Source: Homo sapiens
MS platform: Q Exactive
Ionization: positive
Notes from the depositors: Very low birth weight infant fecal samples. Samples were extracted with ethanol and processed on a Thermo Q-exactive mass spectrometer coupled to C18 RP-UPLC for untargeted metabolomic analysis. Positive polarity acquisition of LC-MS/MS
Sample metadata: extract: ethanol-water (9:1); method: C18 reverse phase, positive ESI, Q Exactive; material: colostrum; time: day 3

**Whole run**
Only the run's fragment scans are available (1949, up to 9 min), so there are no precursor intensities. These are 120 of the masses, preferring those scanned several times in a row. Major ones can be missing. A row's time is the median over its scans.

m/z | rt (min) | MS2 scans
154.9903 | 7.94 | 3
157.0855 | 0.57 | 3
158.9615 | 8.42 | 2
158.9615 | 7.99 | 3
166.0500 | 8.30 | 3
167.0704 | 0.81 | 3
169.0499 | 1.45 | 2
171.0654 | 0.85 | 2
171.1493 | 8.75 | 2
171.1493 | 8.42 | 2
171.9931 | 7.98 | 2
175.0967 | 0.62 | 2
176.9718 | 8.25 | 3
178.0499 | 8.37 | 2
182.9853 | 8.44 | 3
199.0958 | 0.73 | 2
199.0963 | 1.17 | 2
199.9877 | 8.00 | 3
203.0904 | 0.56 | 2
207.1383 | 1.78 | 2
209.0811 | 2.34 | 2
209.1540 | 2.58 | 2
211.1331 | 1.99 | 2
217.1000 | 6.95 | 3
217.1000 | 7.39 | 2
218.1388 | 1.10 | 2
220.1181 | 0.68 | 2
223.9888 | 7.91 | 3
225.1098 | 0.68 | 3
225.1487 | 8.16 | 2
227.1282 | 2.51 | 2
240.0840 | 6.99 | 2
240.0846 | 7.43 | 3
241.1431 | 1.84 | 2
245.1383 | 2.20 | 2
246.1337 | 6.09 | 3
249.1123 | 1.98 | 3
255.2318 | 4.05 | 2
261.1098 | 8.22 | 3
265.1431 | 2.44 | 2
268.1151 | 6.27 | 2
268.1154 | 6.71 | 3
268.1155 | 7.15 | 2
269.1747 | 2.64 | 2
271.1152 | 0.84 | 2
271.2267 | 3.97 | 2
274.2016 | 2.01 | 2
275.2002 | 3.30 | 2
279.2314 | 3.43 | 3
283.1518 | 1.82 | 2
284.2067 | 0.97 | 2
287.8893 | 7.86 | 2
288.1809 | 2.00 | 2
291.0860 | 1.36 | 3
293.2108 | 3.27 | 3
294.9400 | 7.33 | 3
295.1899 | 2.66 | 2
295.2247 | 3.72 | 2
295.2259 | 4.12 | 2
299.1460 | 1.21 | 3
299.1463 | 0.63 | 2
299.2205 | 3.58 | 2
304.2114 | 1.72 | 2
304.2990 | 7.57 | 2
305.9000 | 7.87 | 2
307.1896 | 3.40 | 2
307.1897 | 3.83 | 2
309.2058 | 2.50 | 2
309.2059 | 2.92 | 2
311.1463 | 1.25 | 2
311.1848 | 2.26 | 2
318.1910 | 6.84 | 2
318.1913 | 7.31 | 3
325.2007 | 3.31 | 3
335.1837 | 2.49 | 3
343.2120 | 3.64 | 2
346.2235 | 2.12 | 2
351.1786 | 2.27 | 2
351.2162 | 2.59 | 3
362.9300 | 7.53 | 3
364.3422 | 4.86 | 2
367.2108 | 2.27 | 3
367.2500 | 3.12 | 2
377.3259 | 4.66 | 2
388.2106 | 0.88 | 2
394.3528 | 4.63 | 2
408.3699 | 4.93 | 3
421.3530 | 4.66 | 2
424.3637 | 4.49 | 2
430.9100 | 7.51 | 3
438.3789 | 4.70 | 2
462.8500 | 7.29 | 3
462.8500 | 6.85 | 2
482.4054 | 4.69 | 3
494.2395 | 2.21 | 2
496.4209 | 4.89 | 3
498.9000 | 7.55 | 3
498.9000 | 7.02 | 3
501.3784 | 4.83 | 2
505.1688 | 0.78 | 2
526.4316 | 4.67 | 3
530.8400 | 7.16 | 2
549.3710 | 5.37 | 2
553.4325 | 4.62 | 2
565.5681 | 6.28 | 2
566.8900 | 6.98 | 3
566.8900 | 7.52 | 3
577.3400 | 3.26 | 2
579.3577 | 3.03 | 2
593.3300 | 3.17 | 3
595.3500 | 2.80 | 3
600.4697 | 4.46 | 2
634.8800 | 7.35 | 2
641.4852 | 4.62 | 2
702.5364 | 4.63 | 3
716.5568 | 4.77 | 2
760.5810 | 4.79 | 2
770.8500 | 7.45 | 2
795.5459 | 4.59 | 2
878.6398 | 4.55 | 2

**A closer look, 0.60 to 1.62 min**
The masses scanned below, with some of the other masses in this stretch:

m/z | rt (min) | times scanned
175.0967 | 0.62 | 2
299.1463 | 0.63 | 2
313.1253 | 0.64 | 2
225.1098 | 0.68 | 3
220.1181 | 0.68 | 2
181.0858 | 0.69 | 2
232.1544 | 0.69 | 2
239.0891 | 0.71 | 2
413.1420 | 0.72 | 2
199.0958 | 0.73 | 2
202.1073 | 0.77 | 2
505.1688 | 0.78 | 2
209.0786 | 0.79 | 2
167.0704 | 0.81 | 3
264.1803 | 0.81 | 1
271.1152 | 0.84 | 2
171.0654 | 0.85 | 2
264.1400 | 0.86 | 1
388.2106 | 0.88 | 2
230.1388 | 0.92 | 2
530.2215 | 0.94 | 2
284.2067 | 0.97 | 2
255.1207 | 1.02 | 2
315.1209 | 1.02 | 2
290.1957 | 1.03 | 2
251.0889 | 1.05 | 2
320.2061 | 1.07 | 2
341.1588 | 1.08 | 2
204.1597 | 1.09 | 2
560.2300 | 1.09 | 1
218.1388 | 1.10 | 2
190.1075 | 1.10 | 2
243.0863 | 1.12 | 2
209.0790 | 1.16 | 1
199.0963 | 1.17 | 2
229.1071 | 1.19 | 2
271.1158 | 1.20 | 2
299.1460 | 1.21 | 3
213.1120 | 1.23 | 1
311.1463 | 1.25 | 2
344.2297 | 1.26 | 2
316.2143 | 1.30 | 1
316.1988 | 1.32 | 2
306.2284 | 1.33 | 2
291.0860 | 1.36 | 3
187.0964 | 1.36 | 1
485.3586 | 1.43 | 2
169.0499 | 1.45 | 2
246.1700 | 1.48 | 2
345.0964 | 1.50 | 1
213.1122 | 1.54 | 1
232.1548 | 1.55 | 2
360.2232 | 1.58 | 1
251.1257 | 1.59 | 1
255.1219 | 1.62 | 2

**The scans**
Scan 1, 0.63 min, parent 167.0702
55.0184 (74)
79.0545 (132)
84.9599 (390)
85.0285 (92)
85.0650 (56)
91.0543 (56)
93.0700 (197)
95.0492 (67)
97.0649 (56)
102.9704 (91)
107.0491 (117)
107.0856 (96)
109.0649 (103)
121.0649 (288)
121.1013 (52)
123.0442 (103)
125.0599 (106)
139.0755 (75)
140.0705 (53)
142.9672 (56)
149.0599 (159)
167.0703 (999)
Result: The ion is C9H11O3+.
Annotated peaks: 55.0184: C3H3O+; 79.0545: C6H7+ loss of C3H4O3; 85.0285: C4H5O2+ loss of C5H6O; 85.0650: C5H9O+ loss of C4H2O2; 91.0543: C7H7+ loss of C2H4O3; 93.0700: C7H9+ loss of C2H2O3; 95.0492: C6H7O+ loss of C3H4O2; 97.0649: C6H9O+ loss of C3H2O2; 107.0491: C7H7O+ loss of C2H4O2; 109.0649: C7H9O+ loss of C2H2O2; 121.0649: C8H9O+ loss of CH2O2; 123.0442: C7H7O2+ loss of C2H4O; 125.0599: C7H9O2+ loss of C2H2O; 139.0755: C8H11O2+ loss of CO; 149.0599: C9H9O2+ loss of H2O; 167.0703: C9H11O3+ (precursor)

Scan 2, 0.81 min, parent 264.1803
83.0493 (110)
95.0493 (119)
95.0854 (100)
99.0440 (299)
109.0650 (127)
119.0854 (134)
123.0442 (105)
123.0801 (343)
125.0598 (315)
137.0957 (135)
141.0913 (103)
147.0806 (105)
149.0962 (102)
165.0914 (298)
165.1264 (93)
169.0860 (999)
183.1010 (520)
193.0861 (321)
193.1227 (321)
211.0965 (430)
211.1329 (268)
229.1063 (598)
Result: Tentative composition C12H26NO5+. Another ion of the same compound would help confirm this.
Annotated peaks: 83.0493: C5H7O+; 95.0493: C6H7O+; 95.0854: C7H11+; 99.0440: C5H7O2+; 109.0650: C7H9O+; 119.0854: C9H11+; 123.0442: C7H7O2+; 125.0598: C7H9O2+; 137.0957: C9H13O+; 141.0913: C8H13O2+; 147.0806: C10H11O+; 165.0914: C10H13O2+; 165.1264: C11H17O+; 169.0860: C9H13O3+; 183.1010: C10H15O3+; 193.1227: C12H17O2+; 211.1329: C12H19O3+ loss of 2 H2O + NH3

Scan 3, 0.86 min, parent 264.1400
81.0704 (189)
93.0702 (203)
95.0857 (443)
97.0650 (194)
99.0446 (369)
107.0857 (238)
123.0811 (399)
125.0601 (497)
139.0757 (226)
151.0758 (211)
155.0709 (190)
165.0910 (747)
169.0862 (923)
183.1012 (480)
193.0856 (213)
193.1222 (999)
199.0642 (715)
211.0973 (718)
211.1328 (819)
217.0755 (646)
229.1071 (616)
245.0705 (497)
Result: By mass alone: 107.0857 C8H11+, 99.0446 C5H7O2+, 95.0857 C7H11+, 93.0702 C7H9+, 81.0704 C6H9+. No confident formula. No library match.

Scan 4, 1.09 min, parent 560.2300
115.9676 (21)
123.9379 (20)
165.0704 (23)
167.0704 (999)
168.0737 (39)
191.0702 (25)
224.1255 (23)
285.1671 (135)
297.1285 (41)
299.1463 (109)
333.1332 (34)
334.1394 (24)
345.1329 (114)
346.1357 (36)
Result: Likely formula C25H34O13 ([M+NH4]+, ion C25H38NO13+).
Annotated peaks: 167.0704: C9H11O3+; 297.1285: C22H17O+

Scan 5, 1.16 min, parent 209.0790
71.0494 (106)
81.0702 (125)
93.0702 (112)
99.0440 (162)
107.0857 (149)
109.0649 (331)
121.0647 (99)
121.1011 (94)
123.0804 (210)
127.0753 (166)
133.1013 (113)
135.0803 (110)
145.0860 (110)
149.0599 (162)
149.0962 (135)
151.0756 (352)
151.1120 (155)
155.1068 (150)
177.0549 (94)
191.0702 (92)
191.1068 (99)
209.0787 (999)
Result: Likely formula C9H14O4 ([M+Na]+, ion C9H14NaO4+). Another ion of the same compound would help confirm this.
Annotated peaks: 71.0494: C4H7O+; 81.0702: C6H9+; 93.0702: C7H9+; 99.0440: C5H7O2+; 107.0857: C8H11+; 109.0649: C7H9O+; 121.0647: C8H9O+; 127.0753: C7H11O2+ loss of C2H3NaO2; 145.0860: C7H13O3+ loss of C2HNaO; 149.0599: C9H9O2+; 151.0756: C9H11O2+; 209.0787: C9H14NaO4+ (precursor)

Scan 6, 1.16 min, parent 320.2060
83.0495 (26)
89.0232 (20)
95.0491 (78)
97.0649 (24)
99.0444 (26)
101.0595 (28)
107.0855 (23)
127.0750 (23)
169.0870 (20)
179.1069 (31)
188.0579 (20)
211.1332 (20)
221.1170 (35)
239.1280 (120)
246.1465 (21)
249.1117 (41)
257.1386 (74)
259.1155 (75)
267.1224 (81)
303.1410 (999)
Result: Tentative composition C15H30NO6+. Another ion of the same compound would help confirm this. Much of the strong signal is not assigned to this ion.

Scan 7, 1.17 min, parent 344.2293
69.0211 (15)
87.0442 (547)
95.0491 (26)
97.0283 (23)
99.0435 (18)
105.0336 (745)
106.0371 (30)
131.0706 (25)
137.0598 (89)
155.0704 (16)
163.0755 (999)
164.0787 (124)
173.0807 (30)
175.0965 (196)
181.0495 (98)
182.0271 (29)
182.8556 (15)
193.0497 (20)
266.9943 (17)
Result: Likely heptaethylene glycol, OCCOCCOCCOCCOCCOCCOCCO (C14H30O8, [M+NH4]+).
Annotated peaks: 87.0442: C4H7O2+; 105.0336: C7H5O+; 137.0598: C8H9O2+; 163.0755: C10H11O2+; 175.0965: C8H15O4+
Chance of each structure for C14H30O8 [M+NH4]+: 72% heptaethylene glycol, OCCOCCOCCOCCOCCOCCOCCO; 28% other

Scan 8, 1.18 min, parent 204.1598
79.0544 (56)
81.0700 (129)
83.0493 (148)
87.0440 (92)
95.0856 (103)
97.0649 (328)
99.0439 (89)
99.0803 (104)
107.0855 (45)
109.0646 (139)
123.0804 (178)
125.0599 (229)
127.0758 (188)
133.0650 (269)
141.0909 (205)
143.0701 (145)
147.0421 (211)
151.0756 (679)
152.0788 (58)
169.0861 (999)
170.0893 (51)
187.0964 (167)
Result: Tentative composition C10H22NO3+. Much of the strong signal is not assigned to this ion.

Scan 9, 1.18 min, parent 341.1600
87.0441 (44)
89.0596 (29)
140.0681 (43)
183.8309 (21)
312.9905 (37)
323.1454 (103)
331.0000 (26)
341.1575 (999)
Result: By mass alone: 89.0596 C4H9O2+, 87.0441 C4H7O2+. No confident formula. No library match.

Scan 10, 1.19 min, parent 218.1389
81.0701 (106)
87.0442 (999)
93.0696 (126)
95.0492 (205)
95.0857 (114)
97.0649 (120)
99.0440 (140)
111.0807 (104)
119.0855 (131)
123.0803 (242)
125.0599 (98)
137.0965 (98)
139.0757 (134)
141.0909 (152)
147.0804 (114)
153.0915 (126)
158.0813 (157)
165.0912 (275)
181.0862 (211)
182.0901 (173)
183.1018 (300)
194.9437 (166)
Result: Likely formula C10H16O4 ([M+NH4]+, ion C10H20NO4+).
Annotated peaks: 81.0701: C6H9+; 87.0442: C4H7O2+; 93.0696: C7H9+; 95.0492: C6H7O+; 95.0857: C7H11+; 97.0649: C6H9O+; 99.0440: C5H7O2+; 111.0807: C7H11O+; 119.0855: C9H11+; 125.0599: C7H9O2+; 137.0965: C9H13O+; 139.0757: C8H11O2+; 141.0909: C8H13O2+ loss of C2H7NO2; 147.0804: C10H11O+; 153.0915: C9H13O2+; 158.0813: C7H12NO3+ loss of C3H8O; 165.0912: C10H13O2+ loss of 2 H2O + NH3; 183.1018: C10H15O3+ loss of H2O + NH3

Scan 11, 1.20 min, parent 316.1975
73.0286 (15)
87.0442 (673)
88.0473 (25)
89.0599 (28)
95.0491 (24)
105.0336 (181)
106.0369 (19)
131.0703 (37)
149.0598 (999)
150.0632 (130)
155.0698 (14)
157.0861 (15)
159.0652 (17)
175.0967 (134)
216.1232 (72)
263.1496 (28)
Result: By mass alone: 87.0442 C4H7O2+. No confident formula. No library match.

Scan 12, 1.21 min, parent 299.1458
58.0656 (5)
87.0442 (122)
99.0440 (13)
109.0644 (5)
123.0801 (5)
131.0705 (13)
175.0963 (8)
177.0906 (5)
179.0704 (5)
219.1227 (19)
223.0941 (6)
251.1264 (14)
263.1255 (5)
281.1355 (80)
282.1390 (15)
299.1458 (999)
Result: Precursor loses H2O to 281.1355. By mass alone: 87.0442 C4H7O2+. Formula candidates: C10H23N2O8+, score 0.15; C13H24NaO6+, score 0.13. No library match.

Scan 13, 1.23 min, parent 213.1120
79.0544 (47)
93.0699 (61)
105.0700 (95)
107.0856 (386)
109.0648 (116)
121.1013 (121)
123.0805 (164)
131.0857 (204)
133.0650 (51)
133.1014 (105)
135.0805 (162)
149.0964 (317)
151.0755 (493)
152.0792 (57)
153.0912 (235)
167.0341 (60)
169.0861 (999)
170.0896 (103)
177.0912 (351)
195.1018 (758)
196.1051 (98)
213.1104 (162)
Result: The ion is C11H17O4+. This scan alone may not settle the call.
Annotated peaks: 79.0544: C6H7+; 93.0699: C7H9+; 105.0700: C8H9+; 107.0856: C8H11+; 109.0648: C7H9O+; 131.0857: C10H11+; 133.0650: C9H9O+; 151.0755: C9H11O2+ loss of C2H6O2; 153.0912: C9H13O2+ loss of C2H4O2; 169.0861: C9H13O3+ loss of C2H4O; 177.0912: C11H13O2+ loss of 2 H2O; 195.1018: C11H15O3+ loss of H2O; 213.1104: C11H17O4+ (precursor)

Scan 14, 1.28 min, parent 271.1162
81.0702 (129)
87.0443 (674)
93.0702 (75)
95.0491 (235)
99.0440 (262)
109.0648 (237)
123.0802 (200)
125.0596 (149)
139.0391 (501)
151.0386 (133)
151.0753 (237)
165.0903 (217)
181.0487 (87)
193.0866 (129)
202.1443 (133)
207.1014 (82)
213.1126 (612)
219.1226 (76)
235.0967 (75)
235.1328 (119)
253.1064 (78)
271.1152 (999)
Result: Tentative composition C11H20NaO6+. Another ion of the same compound would help confirm this.
Annotated peaks: 81.0702: C6H9+; 87.0443: C4H7O2+; 93.0702: C7H9+; 95.0491: C6H7O+; 99.0440: C5H7O2+; 109.0648: C7H9O+; 125.0596: C7H9O2+; 139.0391: C7H7O3+; 151.0386: C8H7O3+; 151.0753: C9H11O2+; 165.0903: C10H13O2+; 193.0866: C11H13O3+; 213.1126: C11H17O4+; 219.1226: C10H19O5+ loss of CHNaO; 253.1064: C11H18NaO5+ loss of H2O; 271.1152: C11H20NaO6+ (precursor)

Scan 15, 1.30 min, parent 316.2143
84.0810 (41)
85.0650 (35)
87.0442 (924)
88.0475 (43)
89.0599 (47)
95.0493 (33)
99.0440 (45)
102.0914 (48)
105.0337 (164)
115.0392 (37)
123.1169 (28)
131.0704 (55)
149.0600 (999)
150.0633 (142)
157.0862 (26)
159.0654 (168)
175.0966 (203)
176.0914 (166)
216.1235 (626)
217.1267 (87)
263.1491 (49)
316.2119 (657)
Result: Likely formula C16H29NO5 ([M+H]+, ion C16H30NO5+). This scan alone may not settle the call.
Annotated peaks: 84.0810: C5H10N+; 87.0442: C4H7O2+; 89.0599: C4H9O2+; 99.0440: C5H7O2+; 102.0914: C5H12NO+; 105.0337: C7H5O+; 131.0704: C6H11O3+; 149.0600: C9H9O2+; 159.0654: C7H11O4+; 175.0966: C8H15O4+; 176.0914: C7H14NO4+; 216.1235: C10H18NO4+; 316.2119: C16H30NO5+ (precursor)
Chance of each structure for C16H29NO5 [M+H]+: 35% COC(=O)CCC(=O)OCCN1C(C)(C)CC(O)CC1(C)C; 4% C=C(CC(=O)OC)OOCCN1C(C)(C)CC(O)CC1(C)C; 61% other

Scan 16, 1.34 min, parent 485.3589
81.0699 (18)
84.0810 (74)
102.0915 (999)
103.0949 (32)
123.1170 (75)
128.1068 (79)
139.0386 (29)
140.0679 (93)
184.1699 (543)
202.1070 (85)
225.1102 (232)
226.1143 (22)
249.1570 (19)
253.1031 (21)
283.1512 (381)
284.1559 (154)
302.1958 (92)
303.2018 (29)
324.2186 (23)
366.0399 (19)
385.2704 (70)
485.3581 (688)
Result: Tentatively CC1(C)CC(OC(=O)CCC(=O)OC2CC(C)(C)N(CCO)C(C)(C)C2)CC(C)(C)N1CCO or a related isomer (C26H48N2O6, [M+H]+).
Annotated peaks: 84.0810: C5H10N+; 102.0915: C5H12NO+; 123.1170: C9H15+; 128.1068: C7H14NO+; 184.1699: C11H22NO+; 202.1070: C9H16NO4+; 302.1958: C15H28NO5+; 385.2704: C20H37N2O5+; 485.3581: C26H49N2O6+ (precursor)
Chance of each structure for C26H48N2O6 [M+H]+: 39% CC1(C)CC(OC(=O)CCC(=O)OC2CC(C)(C)N(CCO)C(C)(C)C2)CC(C)(C)N1CCO; 6% CCON1C(C)(C)CC(OC(=O)CCC(=O)OC2CC(C)(C)N(OCC)C(C)(C)C2)CC1(C)C; 55% other

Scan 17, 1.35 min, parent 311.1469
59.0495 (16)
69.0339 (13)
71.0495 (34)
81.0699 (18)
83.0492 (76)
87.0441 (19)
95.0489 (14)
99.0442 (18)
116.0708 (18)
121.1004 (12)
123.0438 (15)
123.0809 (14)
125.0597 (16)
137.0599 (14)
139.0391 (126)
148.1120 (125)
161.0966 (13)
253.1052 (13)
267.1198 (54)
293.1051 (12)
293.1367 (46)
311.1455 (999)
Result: Likely formula C14H24O6 ([M+Na]+, ion C14H24NaO6+). This scan alone may not settle the call.
Annotated peaks: 59.0495: C3H7O+; 69.0339: C4H5O+; 71.0495: C4H7O+; 81.0699: C6H9+; 83.0492: C5H7O+; 87.0441: C4H7O2+; 95.0489: C6H7O+; 99.0442: C5H7O2+; 123.0438: C7H7O2+; 125.0597: C7H9O2+; 137.0599: C8H9O2+; 139.0391: C7H7O3+; 161.0966: C11H13O+; 253.1052: C11H18NaO5+ loss of C3H6O; 267.1198: C12H20NaO5+ loss of C2H4O; 293.1367: C14H22NaO5+ loss of H2O; 311.1455: C14H24NaO6+ (precursor)

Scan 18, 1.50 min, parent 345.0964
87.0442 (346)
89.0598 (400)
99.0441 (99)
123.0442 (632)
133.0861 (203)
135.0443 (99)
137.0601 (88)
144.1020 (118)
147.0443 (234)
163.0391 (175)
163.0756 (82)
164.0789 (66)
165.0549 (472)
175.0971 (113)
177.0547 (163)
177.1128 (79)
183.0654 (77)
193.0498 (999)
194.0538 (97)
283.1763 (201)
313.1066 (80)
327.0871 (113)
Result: The ion is C18H17O7+.
Annotated peaks: 87.0442: C4H7O2+; 89.0598: C4H9O2+; 99.0441: C5H7O2+; 123.0442: C7H7O2+; 135.0443: C8H7O2+; 137.0601: C8H9O2+; 147.0443: C9H7O2+; 163.0391: C9H7O3+; 163.0756: C10H11O2+; 165.0549: C9H9O3+; 177.0547: C10H9O3+; 183.0654: C9H11O4+; 193.0498: C10H9O4+; 327.0871: C18H15O6+ loss of H2O

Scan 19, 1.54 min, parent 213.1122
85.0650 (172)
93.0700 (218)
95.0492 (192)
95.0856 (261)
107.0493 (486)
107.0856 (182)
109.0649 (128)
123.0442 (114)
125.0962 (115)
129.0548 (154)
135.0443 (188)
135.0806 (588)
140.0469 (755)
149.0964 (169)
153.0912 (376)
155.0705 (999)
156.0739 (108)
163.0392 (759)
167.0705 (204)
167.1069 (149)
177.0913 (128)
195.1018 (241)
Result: Likely formula C11H16O4 ([M+H]+, ion C11H17O4+). This scan alone may not settle the call.
Annotated peaks: 85.0650: C5H9O+; 93.0700: C7H9+; 95.0492: C6H7O+; 95.0856: C7H11+; 107.0493: C7H7O+; 107.0856: C8H11+; 109.0649: C7H9O+; 123.0442: C7H7O2+ loss of C4H10O2; 129.0548: C6H9O3+ loss of C5H8O; 135.0443: C8H7O2+; 140.0469: C7H8O3+•; 153.0912: C9H13O2+ loss of C2H4O2; 155.0705: C8H11O3+ loss of C3H6O; 167.0705: C9H11O3+ loss of C2H6O; 167.1069: C10H15O2+ loss of CH2O2; 177.0913: C11H13O2+ loss of 2 H2O; 195.1018: C11H15O3+ loss of H2O

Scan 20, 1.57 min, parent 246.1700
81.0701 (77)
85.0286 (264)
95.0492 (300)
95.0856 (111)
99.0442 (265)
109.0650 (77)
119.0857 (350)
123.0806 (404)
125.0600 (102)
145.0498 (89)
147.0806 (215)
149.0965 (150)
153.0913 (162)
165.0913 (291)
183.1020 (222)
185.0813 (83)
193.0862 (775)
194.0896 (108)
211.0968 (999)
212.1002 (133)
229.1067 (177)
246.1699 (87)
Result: Likely formula C12H20O4 ([M+NH4]+, ion C12H24NO4+).
Annotated peaks: 81.0701: C6H9+; 85.0286: C4H5O2+; 95.0492: C6H7O+; 95.0856: C7H11+; 99.0442: C5H7O2+; 109.0650: C7H9O+; 119.0857: C9H11+; 125.0600: C7H9O2+; 145.0498: C6H9O4+; 147.0806: C10H11O+; 153.0913: C9H13O2+; 165.0913: C10H13O2+; 183.1020: C10H15O3+; 246.1699: C12H24NO4+ (precursor)

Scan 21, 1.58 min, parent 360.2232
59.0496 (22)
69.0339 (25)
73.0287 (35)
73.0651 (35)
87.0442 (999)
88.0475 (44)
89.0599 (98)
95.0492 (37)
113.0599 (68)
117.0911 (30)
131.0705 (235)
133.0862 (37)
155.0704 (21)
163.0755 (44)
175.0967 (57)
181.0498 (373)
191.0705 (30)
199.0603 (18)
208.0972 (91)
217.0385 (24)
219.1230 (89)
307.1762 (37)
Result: Tentative composition C14H34NO9+.
Annotated peaks: 87.0442: C4H7O2+; 89.0599: C4H9O2+; 113.0599: C6H9O2+; 131.0705: C6H11O3+; 163.0755: C10H11O2+; 175.0967: C8H15O4+; 181.0498: C9H9O4+

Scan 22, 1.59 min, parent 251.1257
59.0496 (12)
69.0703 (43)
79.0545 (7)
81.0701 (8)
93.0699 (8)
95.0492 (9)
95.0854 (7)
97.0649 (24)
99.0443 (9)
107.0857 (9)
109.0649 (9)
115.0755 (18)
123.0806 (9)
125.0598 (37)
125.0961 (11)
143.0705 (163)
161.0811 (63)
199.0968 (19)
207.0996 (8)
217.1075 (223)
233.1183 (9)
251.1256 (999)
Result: Tentative composition C12H20NaO4+.
Annotated peaks: 59.0496: C3H7O+; 69.0703: C5H9+; 97.0649: C6H9O+; 107.0857: C8H11+; 115.0755: C6H11O2+; 125.0598: C7H9O2+; 143.0705: C7H11O3+; 161.0811: C7H13O4+ loss of C5H7Na; 199.0968: C10H15O4+ loss of C2H5Na; 251.1256: C12H20NaO4+ (precursor)

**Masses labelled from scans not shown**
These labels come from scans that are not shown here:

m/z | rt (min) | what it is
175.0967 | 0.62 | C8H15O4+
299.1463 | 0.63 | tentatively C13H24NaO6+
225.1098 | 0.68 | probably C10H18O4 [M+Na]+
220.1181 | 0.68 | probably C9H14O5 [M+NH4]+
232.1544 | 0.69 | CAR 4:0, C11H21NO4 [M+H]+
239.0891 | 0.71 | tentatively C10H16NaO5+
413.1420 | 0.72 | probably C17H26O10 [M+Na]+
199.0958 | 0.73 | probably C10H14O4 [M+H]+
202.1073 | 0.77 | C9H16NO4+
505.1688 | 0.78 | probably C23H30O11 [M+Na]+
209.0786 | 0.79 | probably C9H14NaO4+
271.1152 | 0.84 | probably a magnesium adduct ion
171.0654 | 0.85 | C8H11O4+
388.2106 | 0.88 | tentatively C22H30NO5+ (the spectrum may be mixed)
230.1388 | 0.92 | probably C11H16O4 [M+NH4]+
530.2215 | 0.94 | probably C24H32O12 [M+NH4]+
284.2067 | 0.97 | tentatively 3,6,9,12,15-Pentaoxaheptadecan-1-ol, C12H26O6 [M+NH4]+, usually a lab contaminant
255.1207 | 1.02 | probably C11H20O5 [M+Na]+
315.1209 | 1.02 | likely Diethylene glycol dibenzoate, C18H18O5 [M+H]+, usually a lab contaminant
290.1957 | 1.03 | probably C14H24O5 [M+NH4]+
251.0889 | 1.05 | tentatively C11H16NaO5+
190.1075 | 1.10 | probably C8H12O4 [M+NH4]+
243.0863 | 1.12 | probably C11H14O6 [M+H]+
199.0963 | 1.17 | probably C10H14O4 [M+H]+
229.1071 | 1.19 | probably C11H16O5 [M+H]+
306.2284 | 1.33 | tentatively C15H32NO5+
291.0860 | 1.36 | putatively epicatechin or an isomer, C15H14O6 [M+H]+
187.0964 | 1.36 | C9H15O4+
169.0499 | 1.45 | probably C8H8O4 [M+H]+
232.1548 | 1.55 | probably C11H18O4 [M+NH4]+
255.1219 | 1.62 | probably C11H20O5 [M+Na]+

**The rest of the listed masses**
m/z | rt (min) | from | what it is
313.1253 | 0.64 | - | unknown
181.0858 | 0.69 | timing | probably [M+H-H2O]+ of the molecule that gives 199.0958 (C10H14O4)
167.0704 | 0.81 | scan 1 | C9H11O3+
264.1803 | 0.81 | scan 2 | tentatively C12H26NO5+
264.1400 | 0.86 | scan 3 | unknown
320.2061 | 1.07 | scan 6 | tentatively C15H30NO6+ (the spectrum may be mixed)
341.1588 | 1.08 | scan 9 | unknown
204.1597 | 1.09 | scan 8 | tentatively C10H22NO3+ (the spectrum may be mixed)
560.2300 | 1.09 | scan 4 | probably C25H34O13 [M+NH4]+
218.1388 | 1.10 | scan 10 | probably C10H16O4 [M+NH4]+
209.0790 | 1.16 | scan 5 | probably C9H14O4 [M+Na]+
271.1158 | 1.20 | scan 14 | tentatively C11H20NaO6+
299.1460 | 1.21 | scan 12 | unknown
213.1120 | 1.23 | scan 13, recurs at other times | probably C11H17O4+ (perhaps background, or a peak's tail)
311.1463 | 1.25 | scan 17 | probably C14H24O6 [M+Na]+
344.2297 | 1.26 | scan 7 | likely heptaethylene glycol, C14H30O8 [M+NH4]+, usually a lab contaminant
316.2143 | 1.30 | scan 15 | probably C16H29NO5 [M+H]+
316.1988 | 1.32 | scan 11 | unknown
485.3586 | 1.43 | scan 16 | tentatively CC1(C)CC(OC(=O)CCC(=O)OC2CC(C)(C)N(CCO)C(C)(C)C2)CC(C)(C)N1CCO or an isomer, C26H48N2O6 [M+H]+, usually a lab contaminant
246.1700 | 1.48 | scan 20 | probably C12H20O4 [M+NH4]+
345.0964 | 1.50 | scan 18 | C18H17O7+
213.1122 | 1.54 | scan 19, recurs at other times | probably C11H16O4 [M+H]+ (perhaps background, or a peak's tail)
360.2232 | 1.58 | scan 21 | tentatively C14H34NO9+
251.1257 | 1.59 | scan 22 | tentatively C12H20NaO4+

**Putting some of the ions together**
- At 0.73 min, 2 masses probably come from one molecule, C10H14O4: 199.0958 [M+H]+ and 181.0858 [M+H-H2O]+.